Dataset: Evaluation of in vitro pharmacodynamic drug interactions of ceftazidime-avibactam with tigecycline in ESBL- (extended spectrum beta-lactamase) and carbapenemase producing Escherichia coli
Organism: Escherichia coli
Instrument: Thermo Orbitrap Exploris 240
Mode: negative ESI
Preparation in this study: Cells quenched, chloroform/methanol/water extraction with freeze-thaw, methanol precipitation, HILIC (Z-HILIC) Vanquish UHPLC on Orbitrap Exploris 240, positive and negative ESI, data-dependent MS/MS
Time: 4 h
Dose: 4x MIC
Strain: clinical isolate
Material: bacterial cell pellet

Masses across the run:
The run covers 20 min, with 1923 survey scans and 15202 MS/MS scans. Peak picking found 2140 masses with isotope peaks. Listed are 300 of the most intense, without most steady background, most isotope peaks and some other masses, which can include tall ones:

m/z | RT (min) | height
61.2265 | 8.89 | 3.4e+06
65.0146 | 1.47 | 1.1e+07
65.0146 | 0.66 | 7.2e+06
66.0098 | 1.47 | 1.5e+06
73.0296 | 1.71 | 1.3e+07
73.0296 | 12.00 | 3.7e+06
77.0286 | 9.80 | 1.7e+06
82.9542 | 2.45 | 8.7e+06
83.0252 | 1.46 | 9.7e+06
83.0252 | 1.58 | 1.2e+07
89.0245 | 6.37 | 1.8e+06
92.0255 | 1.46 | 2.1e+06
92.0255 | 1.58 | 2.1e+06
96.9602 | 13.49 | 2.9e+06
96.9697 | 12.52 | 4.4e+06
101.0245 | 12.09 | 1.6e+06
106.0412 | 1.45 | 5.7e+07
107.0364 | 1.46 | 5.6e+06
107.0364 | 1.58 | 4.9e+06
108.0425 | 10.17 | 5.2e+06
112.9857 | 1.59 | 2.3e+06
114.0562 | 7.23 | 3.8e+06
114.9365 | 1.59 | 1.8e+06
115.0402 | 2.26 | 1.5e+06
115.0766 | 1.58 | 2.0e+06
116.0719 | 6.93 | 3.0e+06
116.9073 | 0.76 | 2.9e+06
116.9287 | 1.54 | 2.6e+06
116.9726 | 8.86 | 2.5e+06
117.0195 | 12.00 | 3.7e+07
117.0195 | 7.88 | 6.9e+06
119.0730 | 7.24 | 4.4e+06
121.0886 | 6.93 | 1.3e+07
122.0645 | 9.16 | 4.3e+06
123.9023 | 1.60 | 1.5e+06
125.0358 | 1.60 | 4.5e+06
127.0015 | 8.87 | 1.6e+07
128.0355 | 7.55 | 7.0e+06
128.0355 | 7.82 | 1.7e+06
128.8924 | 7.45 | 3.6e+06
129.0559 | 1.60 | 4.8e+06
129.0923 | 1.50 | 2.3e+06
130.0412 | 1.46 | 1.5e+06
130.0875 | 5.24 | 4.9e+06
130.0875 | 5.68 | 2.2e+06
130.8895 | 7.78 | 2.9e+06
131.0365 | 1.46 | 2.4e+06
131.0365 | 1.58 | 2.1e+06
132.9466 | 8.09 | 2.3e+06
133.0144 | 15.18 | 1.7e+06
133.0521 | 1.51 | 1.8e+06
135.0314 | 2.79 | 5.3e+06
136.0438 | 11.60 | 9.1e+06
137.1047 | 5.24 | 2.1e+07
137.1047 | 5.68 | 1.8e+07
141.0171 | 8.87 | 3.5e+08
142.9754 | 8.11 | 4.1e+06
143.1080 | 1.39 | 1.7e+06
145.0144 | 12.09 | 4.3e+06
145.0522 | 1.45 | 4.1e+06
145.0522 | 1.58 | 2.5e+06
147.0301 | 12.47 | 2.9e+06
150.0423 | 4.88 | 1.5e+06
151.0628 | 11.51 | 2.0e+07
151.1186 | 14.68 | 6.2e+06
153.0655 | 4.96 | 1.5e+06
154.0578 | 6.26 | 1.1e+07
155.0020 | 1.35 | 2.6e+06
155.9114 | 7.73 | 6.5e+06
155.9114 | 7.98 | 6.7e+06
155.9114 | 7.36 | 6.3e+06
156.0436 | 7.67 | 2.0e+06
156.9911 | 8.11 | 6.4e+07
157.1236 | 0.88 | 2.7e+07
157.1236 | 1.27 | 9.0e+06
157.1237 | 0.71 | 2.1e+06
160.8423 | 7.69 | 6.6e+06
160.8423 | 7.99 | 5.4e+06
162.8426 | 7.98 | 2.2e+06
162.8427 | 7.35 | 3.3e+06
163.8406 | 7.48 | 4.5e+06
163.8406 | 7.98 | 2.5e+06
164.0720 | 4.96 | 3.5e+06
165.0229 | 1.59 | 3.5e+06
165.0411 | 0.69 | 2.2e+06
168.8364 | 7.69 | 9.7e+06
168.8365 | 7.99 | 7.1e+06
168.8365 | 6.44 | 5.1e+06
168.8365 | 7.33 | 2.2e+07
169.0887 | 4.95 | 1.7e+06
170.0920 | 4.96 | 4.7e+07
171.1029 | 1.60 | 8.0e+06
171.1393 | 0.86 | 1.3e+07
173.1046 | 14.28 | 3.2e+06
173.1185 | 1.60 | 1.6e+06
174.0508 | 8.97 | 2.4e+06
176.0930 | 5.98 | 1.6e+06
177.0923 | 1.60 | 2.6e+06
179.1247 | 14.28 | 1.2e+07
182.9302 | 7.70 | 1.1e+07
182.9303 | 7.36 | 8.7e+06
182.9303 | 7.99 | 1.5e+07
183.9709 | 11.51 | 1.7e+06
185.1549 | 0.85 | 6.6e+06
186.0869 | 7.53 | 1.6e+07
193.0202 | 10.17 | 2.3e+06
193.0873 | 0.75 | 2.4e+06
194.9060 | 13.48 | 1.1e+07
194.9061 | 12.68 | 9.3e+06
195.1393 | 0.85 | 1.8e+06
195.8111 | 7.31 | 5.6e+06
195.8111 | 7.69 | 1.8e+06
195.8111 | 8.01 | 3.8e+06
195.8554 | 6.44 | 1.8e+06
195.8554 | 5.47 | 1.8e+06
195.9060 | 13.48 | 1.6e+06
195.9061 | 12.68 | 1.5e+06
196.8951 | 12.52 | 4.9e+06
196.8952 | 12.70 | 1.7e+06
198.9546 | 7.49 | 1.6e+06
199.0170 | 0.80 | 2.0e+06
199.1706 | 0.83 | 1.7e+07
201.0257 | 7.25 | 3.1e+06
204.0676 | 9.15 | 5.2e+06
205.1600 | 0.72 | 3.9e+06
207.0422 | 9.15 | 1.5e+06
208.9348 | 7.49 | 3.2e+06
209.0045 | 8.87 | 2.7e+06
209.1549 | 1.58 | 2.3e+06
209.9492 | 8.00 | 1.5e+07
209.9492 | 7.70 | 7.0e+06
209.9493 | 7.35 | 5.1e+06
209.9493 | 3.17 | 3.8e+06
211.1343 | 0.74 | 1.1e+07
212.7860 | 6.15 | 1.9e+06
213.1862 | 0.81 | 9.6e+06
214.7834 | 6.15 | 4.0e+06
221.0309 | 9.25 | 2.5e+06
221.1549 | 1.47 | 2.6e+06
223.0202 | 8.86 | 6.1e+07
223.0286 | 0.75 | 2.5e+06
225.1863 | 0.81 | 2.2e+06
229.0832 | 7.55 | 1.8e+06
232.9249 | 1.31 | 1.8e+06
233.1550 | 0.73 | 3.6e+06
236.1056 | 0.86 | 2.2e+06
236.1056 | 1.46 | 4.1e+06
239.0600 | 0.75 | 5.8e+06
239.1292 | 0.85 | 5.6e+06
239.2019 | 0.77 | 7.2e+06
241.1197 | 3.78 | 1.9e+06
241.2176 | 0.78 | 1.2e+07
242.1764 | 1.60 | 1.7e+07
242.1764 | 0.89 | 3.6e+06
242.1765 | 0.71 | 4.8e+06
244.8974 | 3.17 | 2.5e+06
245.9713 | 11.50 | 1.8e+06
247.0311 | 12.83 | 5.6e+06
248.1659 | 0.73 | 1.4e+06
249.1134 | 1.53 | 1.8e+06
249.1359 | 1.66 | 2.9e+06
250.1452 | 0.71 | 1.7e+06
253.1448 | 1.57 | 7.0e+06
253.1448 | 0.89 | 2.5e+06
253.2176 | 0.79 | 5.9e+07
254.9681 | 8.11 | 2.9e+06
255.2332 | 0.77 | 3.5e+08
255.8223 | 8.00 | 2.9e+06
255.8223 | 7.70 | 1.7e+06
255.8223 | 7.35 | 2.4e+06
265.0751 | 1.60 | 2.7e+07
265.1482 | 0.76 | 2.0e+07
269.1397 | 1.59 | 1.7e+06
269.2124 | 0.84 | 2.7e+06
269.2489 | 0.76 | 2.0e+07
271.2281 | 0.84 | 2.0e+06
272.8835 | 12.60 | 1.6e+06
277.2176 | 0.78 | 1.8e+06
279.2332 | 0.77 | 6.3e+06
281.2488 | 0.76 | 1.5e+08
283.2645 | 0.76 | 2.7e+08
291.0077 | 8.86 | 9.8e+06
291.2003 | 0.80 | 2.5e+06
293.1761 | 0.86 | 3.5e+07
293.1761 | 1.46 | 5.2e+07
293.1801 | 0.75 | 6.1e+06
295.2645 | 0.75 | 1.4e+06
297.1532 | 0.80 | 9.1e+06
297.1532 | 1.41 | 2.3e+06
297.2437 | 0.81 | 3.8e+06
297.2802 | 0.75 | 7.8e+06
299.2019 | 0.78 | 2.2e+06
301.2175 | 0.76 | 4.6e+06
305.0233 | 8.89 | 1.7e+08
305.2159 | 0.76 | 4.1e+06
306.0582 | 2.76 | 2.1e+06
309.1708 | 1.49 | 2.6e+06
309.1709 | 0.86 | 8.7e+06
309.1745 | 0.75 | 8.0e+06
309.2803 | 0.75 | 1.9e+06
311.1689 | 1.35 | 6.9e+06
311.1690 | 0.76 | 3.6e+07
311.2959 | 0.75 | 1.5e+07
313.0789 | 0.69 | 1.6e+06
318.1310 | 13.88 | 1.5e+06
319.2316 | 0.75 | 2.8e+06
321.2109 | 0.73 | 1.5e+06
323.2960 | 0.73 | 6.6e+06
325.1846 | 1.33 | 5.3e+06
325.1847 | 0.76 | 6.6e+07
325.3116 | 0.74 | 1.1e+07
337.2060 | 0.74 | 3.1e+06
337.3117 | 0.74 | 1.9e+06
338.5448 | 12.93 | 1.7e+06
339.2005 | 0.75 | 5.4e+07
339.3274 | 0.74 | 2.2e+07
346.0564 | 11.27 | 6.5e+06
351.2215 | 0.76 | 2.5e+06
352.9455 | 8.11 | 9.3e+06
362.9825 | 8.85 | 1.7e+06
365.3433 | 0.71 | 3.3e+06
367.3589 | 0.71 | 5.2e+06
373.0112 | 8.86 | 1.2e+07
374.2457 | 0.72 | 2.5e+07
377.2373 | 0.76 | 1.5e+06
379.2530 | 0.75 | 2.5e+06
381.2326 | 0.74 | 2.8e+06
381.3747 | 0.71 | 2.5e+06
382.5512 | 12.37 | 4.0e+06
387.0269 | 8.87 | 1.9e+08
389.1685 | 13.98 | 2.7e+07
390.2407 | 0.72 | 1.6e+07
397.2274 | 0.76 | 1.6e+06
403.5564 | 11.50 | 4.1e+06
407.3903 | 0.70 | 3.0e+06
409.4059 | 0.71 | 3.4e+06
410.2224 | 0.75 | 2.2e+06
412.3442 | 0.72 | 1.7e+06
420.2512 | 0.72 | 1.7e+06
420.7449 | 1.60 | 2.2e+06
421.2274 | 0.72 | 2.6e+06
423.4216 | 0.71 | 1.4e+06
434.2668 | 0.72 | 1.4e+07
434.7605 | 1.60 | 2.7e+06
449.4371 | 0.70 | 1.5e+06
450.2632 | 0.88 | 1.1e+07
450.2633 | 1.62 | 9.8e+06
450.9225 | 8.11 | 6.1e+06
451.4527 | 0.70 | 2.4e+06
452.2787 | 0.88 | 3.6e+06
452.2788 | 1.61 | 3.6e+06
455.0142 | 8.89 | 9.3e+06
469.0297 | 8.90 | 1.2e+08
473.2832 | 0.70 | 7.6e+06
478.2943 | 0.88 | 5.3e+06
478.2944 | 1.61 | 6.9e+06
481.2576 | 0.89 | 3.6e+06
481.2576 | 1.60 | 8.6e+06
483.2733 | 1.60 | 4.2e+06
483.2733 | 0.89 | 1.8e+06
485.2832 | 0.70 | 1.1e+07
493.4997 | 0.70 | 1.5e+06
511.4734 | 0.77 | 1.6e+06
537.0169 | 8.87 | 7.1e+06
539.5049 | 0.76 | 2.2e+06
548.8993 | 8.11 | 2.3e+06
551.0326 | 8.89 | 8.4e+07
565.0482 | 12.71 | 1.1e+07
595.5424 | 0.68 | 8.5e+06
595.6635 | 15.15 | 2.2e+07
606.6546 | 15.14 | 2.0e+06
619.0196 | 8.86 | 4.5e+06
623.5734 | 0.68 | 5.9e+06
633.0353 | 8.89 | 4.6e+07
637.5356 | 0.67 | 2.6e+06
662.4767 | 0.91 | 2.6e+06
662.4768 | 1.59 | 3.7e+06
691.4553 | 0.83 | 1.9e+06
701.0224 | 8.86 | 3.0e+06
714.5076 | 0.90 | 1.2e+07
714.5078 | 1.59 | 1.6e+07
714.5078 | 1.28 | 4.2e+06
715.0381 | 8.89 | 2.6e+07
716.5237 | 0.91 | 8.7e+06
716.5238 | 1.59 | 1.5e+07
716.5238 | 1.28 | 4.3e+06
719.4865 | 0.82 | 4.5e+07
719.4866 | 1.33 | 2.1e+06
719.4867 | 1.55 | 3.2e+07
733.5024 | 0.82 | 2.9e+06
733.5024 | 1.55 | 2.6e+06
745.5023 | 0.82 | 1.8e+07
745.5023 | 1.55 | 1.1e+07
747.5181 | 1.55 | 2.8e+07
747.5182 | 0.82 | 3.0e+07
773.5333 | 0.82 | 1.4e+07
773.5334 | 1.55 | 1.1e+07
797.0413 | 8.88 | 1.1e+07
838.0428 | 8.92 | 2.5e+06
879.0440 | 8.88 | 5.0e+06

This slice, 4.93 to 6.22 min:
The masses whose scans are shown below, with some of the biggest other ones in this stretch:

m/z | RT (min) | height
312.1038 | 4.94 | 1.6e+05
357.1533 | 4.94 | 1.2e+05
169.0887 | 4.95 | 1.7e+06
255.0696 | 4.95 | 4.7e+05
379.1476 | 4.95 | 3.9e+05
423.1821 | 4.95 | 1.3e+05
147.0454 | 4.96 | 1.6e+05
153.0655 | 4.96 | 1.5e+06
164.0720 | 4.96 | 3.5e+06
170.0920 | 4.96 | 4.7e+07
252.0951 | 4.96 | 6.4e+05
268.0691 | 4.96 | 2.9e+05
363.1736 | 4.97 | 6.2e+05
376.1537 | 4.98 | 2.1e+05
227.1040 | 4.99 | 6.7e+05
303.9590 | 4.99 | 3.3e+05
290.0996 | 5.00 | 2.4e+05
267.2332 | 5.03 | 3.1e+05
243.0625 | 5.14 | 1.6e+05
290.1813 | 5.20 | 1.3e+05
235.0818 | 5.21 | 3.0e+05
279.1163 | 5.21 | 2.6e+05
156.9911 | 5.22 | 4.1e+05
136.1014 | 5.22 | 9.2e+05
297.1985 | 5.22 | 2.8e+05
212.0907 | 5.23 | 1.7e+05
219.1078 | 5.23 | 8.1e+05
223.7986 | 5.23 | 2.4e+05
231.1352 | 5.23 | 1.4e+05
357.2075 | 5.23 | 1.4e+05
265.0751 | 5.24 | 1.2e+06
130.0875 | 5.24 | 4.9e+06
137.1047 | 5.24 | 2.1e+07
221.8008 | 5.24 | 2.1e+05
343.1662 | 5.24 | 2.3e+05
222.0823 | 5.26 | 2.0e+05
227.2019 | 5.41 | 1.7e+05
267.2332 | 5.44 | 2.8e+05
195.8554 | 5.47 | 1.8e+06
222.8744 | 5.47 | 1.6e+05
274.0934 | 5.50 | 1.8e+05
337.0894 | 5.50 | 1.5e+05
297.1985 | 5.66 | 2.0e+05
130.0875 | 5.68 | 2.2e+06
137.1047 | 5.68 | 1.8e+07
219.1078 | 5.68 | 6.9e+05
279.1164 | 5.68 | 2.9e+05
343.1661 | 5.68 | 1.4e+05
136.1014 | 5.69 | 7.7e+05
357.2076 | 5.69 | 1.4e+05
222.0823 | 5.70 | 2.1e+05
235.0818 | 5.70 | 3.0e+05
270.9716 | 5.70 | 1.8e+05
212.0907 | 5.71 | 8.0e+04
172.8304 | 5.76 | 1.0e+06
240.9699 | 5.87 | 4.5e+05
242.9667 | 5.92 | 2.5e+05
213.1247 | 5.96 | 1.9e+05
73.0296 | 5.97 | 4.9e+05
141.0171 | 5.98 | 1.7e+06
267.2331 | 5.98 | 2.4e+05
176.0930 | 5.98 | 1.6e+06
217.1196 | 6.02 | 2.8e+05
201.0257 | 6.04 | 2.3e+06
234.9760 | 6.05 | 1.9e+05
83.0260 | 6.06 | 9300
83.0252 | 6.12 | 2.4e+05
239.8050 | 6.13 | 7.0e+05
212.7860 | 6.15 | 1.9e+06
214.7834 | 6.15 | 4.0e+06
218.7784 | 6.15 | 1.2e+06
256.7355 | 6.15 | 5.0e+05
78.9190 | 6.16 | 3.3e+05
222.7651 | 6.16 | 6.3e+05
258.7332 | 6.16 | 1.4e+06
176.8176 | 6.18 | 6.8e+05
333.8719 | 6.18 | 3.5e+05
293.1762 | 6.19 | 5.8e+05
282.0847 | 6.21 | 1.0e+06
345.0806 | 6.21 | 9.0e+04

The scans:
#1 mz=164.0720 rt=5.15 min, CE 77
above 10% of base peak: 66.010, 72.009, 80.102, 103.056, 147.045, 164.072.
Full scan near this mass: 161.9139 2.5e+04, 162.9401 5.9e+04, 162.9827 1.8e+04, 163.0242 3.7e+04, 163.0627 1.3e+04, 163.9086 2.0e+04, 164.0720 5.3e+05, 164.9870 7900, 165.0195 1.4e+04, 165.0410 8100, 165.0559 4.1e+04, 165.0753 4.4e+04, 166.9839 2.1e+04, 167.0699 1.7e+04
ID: Tentatively Phenylalanine, NC(Cc1ccccc1)C(=O)O or a related isomer (C9H11NO2, [M-H]-).
Annotated peaks:
- 72.009 = C2H2NO2- (loss of C7H8)
- 103.056 = C8H7- (loss of CH3NO2)
- 147.045 = C9H7O2- (loss of NH3)
- 164.072 = precursor
Chance of each structure for C9H11NO2 [M-H]-:
- 0.41 Phenylalanine, NC(Cc1ccccc1)C(=O)O
- 0.59 something else

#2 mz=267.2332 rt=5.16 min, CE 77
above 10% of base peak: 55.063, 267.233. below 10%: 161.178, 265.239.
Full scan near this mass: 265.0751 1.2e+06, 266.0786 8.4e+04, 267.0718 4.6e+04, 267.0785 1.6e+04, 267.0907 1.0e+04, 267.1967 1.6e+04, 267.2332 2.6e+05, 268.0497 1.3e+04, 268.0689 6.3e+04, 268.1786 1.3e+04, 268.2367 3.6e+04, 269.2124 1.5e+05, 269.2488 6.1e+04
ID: Tentative composition C17H31O2-.

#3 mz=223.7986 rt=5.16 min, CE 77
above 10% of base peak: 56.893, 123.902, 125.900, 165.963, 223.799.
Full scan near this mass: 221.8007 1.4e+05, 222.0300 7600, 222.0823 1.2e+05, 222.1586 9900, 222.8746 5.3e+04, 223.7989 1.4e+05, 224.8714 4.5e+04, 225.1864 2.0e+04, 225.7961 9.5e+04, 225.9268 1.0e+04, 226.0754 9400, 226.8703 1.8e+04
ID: Likely inorganic or metal-containing ion. A better scan would help confirm this.

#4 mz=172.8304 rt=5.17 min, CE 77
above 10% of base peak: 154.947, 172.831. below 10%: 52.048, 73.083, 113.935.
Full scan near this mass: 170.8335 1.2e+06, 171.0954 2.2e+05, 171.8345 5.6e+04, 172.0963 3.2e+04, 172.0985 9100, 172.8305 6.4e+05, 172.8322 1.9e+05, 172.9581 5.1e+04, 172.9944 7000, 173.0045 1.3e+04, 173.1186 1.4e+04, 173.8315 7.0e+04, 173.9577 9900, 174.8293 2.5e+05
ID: Likely inorganic or metal-containing ion.

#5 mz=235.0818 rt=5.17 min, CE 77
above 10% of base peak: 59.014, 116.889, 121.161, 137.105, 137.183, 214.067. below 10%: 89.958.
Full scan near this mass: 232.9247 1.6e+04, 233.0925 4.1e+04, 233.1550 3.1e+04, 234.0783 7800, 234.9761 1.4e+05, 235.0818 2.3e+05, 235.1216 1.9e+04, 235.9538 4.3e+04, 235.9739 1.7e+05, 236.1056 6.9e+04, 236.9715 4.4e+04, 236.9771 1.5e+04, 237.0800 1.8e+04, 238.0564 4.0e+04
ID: Losses from the precursor: H3PO4 to 137.105. No formula scored well. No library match.

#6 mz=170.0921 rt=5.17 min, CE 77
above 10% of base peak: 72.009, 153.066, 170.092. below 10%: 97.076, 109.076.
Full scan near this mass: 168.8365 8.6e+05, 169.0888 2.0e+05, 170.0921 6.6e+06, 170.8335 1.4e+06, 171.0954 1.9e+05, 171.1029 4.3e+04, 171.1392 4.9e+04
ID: Losses from the precursor: NH3 to 153.066. No formula scored well. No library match.

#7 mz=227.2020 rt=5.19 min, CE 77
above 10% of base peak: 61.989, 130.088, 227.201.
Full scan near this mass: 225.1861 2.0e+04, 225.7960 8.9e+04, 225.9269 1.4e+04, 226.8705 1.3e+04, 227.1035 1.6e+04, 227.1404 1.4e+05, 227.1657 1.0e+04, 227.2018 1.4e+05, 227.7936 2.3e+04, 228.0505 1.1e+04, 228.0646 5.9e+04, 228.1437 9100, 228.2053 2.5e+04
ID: Ion formula C14H27O2-; adduct and structure open. A better scan would help confirm this. The spectrum may be mixed.

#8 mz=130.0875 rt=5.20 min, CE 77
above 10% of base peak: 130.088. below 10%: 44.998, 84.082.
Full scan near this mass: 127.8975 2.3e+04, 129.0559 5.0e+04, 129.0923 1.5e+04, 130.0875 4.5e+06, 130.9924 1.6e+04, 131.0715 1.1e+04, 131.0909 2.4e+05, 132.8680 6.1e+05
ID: Ion formula C6H12NO2-; adduct and structure open. Class: Carboxylic acids and derivatives. A better scan would help confirm this.
Annotated peaks:
- 44.998 = CHO2- (loss of C5H11N)
- 84.082 = C5H10N- (loss of CH2O2)
- 130.088 = precursor

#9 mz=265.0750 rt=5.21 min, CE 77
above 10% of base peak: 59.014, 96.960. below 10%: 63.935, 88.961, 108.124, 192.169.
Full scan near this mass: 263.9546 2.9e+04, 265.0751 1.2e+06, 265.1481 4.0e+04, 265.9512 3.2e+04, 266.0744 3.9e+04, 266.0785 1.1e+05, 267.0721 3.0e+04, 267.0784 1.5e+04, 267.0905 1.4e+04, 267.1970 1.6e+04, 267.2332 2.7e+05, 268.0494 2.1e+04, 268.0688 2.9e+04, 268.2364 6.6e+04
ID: C10H17O6S-; most likely C10H18O6S as [M-H]-. No structure assigned. A better scan would help confirm this.
Annotated peaks:
- 59.014 = C2H3O2-
- 96.960 = HO4S-

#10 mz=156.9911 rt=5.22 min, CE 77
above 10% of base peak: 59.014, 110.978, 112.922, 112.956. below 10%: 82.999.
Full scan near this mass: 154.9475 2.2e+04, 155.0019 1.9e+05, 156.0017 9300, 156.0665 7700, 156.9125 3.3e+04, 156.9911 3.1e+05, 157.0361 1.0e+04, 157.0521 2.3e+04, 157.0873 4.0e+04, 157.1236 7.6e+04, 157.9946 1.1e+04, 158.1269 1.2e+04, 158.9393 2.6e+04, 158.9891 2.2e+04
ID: Losses from the precursor: H3PO4 to 59.014. No formula scored well. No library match.

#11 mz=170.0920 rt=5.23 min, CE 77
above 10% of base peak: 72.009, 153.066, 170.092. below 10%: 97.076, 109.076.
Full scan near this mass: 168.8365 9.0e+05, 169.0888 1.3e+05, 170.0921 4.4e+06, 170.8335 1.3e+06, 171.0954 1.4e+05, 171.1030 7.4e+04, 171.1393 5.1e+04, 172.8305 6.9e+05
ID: Losses from the precursor: NH3 to 153.066. No formula scored well. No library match.

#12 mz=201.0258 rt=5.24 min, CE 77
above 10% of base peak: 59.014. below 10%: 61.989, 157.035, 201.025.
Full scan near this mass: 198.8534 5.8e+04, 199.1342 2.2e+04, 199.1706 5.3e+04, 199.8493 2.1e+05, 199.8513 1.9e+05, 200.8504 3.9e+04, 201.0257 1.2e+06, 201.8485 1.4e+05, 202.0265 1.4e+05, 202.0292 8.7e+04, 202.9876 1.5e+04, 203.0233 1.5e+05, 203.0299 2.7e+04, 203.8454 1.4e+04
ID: Ranked ion formulas (unconfirmed): C5H13O4S2- 0.13. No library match.

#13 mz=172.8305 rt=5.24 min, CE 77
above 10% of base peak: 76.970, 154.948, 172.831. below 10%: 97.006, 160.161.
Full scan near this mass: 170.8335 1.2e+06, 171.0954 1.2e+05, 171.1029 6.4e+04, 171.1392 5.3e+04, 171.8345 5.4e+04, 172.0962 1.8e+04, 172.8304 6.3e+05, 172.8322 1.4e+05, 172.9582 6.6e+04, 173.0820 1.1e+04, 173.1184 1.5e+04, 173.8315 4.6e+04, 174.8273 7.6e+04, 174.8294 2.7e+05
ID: Likely inorganic or metal-containing ion.

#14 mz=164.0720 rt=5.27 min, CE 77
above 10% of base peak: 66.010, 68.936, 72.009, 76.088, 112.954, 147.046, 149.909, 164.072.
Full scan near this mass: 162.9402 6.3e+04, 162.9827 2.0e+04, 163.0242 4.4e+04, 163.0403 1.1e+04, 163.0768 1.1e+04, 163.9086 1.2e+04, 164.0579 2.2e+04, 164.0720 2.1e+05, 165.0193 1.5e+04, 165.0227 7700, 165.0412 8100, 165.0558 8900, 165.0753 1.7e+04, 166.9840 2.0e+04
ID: [M-H]- of C9H11NO2; best candidate, uncertain: Phenylalanine, NC(Cc1ccccc1)C(=O)O.
Annotated peaks:
- 72.009 = C2H2NO2- (loss of C7H8)
- 147.046 = C9H7O2- (loss of NH3)
- 164.072 = precursor
Chance of each structure for C9H11NO2 [M-H]-:
- 0.61 Phenylalanine, NC(Cc1ccccc1)C(=O)O
- 0.39 something else

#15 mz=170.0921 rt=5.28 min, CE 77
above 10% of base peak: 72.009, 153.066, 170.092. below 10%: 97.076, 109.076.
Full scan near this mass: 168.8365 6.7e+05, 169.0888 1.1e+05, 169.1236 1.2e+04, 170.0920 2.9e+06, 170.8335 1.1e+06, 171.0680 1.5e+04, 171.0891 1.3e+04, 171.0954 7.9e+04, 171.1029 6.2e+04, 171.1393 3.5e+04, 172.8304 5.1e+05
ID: Losses from the precursor: NH3 to 153.066. No formula scored well. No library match.

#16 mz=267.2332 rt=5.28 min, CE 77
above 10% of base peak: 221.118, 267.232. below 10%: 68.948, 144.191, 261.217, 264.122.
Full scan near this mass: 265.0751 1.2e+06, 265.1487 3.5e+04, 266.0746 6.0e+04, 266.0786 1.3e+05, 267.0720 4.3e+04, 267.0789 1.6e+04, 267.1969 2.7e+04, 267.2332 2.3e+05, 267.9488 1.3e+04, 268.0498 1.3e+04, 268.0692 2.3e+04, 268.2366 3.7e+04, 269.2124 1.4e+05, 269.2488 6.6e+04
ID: Tentative composition C17H31O2-.

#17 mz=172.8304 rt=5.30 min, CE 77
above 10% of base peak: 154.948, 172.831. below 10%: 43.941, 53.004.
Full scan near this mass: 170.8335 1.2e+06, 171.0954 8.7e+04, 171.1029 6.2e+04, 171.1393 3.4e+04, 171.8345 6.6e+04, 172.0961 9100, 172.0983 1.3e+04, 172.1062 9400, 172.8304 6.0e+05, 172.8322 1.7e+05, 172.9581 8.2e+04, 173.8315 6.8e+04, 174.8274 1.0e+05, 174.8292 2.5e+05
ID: Likely inorganic or metal-containing ion. A better scan would help confirm this.

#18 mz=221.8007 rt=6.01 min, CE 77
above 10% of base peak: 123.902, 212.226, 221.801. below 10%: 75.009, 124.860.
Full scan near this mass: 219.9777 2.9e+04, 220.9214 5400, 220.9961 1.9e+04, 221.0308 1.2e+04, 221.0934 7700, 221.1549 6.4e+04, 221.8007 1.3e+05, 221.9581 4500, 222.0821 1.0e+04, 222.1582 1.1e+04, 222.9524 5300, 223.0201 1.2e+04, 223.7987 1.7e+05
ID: Likely inorganic or metal-containing ion.

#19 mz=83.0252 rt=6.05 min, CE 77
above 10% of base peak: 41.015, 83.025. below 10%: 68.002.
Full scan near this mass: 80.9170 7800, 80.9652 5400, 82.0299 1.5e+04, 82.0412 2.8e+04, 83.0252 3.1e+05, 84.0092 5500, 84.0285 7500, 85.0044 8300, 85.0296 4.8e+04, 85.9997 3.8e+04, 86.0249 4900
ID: C3H3N2O-; most likely C3H4N2O as [M-H]-. No structure assigned.
Annotated peaks:
- 68.002 = C2N2O-•
- 83.025 = precursor
Chance of each structure for C3H4N2O [M-H]-:
- 0.39 N-cyanoacetamide, CC(=O)NC#N
- 0.61 something else

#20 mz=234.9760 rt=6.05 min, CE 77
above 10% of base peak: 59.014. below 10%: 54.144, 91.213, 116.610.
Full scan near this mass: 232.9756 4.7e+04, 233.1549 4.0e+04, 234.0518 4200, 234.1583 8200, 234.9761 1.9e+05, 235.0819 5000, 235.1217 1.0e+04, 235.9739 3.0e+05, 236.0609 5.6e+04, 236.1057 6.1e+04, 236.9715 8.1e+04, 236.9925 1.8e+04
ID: Likely inorganic or metal-containing ion. A better scan would help confirm this.

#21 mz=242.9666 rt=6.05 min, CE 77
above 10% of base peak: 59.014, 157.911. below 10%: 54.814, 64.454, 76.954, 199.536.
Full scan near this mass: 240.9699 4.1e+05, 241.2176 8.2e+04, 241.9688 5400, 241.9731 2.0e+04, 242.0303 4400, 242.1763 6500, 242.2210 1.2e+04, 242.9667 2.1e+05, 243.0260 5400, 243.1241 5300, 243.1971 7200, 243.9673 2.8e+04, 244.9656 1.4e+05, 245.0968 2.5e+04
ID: Tentative composition C9H8BrO3-.
Annotated peaks:
- 59.014 = C2H3O2-
Chance of each structure for C9H9BrO3 [M-H]-:
- 0.19 (3-bromo-4-hydroxyphenyl)methyl acetate, CC(=O)OCc1ccc(O)c(Br)c1
- 0.81 something else

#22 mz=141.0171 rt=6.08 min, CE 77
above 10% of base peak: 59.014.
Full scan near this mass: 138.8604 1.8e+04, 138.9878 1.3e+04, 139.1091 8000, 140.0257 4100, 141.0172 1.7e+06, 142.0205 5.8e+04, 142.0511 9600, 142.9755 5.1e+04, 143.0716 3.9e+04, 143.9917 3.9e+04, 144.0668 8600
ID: Tentative composition C4H6NaO4-. This ion alone may not settle the call.
Annotated peaks:
- 59.014 = C2H3O2- (loss of C2H3NaO2)

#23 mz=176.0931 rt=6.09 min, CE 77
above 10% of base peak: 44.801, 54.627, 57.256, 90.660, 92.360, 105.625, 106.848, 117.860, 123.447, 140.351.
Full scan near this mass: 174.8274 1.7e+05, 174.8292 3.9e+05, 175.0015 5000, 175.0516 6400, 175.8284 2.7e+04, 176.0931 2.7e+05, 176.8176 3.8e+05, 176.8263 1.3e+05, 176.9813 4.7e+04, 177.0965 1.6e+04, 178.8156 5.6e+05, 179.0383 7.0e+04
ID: Ion formula C7H14NO4-; adduct and structure open. A better scan would help confirm this. Much of the strong signal is not assigned to this ion.

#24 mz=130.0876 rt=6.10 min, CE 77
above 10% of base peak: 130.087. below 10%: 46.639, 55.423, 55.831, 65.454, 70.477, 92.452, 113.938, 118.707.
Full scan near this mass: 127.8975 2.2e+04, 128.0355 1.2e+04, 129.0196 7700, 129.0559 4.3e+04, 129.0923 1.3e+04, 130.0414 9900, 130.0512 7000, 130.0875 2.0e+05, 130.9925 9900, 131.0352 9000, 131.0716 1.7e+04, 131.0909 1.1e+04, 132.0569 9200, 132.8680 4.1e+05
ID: Ion formula C6H12NO2-; adduct and structure open. A better scan would help confirm this.

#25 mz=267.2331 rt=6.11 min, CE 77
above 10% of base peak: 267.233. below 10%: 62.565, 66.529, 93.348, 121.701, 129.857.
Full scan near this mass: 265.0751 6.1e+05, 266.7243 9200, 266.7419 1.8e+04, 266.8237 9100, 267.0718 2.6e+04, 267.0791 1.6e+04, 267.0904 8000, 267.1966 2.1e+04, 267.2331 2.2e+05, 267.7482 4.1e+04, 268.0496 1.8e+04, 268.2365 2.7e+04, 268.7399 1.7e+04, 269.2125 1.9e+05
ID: Tentative composition C17H31O2-. A better scan would help confirm this.

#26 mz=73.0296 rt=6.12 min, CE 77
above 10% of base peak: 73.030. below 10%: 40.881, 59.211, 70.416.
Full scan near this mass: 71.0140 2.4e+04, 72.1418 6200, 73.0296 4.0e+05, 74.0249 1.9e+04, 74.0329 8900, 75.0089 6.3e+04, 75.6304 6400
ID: Tentative composition C3H5O2-. A better scan would help confirm this.

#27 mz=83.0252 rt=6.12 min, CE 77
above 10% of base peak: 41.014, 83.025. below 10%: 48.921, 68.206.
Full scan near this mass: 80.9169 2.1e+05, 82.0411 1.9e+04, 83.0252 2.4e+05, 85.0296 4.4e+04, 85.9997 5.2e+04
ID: [M-H]- of C3H4N2O; best candidate, uncertain: N-cyanoacetamide, CC(=O)NC#N. A better scan would help confirm this.
Chance of each structure for C3H4N2O [M-H]-:
- 0.52 N-cyanoacetamide, CC(=O)NC#N
- 0.48 something else

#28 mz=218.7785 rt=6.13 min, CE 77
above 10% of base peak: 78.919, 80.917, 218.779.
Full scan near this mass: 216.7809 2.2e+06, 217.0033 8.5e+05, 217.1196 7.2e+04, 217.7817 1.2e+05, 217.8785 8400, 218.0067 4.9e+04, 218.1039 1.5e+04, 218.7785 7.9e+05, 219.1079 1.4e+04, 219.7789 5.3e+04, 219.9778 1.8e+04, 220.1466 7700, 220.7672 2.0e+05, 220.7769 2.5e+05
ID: Likely inorganic or metal-containing ion.

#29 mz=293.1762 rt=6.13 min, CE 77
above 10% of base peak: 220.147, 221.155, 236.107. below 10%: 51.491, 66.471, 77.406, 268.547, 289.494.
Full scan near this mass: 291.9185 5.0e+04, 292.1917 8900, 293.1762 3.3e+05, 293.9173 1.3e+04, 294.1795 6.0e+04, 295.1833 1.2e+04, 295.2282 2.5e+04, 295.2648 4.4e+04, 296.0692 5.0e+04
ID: C17H25O4-; most likely C17H26O4 as [M-H]-. No structure assigned.
Annotated peaks:
- 220.147 = C14H20O2-•
- 221.155 = C14H21O2- (loss of C3H4O2)
- 236.107 = C13H16O4-•
Chance of each structure for C17H26O4 [M-H]-:
- 0.36 CC(C)(C)C1=CC(O)(CCC(=O)O)C=C(C(C)(C)C)C1=O
- 0.04 CCOC(=O)C1=CC(O)(C(C)(C)C)C(=O)C(C(C)(C)C)=C1
- 0.04 (3,5-ditert-butyl-4-hydroxyphenyl) 3-hydroxypropanoate, CC(C)(C)c1cc(OC(=O)CCO)cc(C(C)(C)C)c1O
- 0.56 something else

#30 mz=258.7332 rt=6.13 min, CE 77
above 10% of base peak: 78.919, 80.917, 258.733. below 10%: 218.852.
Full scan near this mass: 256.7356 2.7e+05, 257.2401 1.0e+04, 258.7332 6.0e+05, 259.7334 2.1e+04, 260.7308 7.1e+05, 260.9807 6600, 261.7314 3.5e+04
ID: Likely inorganic or metal-containing ion. A better scan would help confirm this.

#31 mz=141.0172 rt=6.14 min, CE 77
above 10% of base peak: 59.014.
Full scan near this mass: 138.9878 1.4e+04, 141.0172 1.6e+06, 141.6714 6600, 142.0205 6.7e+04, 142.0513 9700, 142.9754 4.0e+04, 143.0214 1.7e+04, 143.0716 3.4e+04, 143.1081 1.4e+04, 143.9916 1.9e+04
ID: Tentative composition C4H6NaO4-. This ion alone may not settle the call.
Annotated peaks:
- 59.014 = C2H3O2- (loss of C2H3NaO2)

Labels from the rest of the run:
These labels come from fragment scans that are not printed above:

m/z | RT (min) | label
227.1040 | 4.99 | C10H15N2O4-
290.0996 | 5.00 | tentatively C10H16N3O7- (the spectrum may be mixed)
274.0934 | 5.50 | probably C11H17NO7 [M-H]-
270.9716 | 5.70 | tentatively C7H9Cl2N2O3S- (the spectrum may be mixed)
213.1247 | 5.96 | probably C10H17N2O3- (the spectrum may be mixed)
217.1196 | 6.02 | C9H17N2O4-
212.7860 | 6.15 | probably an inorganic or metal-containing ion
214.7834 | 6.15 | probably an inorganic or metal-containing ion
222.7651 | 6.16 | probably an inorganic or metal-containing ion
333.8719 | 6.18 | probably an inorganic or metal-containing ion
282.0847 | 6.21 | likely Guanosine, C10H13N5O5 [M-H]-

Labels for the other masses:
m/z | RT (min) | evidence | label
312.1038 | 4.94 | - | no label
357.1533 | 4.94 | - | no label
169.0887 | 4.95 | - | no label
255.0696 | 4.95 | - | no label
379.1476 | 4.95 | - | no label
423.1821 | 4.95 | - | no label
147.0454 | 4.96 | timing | probably an in-source fragment of the molecule that gives 164.0720 (tentatively Phenylalanine or an isomer)
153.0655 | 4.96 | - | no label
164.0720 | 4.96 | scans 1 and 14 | tentatively Phenylalanine or an isomer, C9H11NO2 [M-H]-
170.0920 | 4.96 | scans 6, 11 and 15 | no label
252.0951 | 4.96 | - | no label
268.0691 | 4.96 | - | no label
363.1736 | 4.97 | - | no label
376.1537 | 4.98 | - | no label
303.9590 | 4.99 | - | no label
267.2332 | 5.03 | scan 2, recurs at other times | tentatively C17H31O2- (perhaps background, or a peak's tail)
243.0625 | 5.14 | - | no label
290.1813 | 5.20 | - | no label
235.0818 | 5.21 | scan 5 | no label
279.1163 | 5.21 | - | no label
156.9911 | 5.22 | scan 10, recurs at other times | no label (perhaps background, or a peak's tail)
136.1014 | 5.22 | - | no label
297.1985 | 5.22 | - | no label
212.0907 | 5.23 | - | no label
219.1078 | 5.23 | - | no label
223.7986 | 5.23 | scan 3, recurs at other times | probably an inorganic or metal-containing ion (perhaps background, or a peak's tail)
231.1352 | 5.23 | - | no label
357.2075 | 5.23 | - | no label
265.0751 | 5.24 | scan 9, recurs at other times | probably C10H18O6S [M-H]- (perhaps background, or a peak's tail)
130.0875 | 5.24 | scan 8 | probably C6H12NO2-
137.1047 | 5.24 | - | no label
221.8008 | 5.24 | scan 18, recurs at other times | probably an inorganic or metal-containing ion (perhaps background, or a peak's tail)
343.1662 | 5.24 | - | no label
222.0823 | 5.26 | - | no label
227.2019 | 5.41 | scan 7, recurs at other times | probably C14H27O2- (the spectrum may be mixed) (perhaps background, or a peak's tail)
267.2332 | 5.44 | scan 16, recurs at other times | tentatively C17H31O2- (perhaps background, or a peak's tail)
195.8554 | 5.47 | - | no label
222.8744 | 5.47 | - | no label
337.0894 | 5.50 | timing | probably [M+NO3]- of the molecule that gives 274.0934 (C11H17NO7)
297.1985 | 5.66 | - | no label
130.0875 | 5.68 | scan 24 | probably C6H12NO2-
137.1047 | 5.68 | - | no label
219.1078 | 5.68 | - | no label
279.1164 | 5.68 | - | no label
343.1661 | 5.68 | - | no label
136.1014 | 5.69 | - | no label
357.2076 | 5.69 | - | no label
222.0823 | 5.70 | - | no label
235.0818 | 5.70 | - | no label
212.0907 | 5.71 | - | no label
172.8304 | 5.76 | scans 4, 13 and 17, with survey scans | probably an isotope peak of 170.8335
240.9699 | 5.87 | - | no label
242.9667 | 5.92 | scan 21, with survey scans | probably an isotope peak of 240.9699, and not the ion that its scan alone suggests
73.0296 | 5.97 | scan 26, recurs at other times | tentatively C3H5O2- (perhaps background, or a peak's tail)
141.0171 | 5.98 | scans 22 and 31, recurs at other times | tentatively C4H6NaO4- (perhaps background, or a peak's tail)
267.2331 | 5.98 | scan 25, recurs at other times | tentatively C17H31O2- (perhaps background, or a peak's tail)
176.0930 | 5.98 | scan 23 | probably C7H14NO4- (the spectrum may be mixed)
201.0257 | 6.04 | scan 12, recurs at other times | no label (perhaps background, or a peak's tail)
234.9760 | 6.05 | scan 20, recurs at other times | probably an inorganic or metal-containing ion (perhaps background, or a peak's tail)
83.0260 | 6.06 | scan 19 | probably C3H4N2O [M-H]-
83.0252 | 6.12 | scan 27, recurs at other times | tentatively N-cyanoacetamide, C3H4N2O [M-H]- (perhaps background, or a peak's tail)
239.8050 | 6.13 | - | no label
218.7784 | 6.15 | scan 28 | probably an inorganic or metal-containing ion
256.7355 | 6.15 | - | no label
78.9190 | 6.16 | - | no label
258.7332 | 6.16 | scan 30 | probably an inorganic or metal-containing ion
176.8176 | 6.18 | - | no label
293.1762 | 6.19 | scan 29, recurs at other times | probably C17H26O4 [M-H]- (perhaps background, or a peak's tail)
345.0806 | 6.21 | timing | probably [M+NO3]- of the molecule that gives 282.0847 (likely Guanosine)

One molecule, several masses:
- At 4.96 min, 2 masses probably come from one molecule, tentatively Phenylalanine or an isomer (C9H11NO2): 164.0720 [M-H]- and 147.0454 fragment.
- At 5.50 min, 2 masses probably come from one molecule, C11H17NO7: 274.0934 [M-H]- and 337.0894 [M+NO3]-.
- At 6.21 min, 2 masses probably come from one molecule, likely Guanosine (C10H13N5O5): 282.0847 [M-H]- and 345.0806 [M+NO3]-.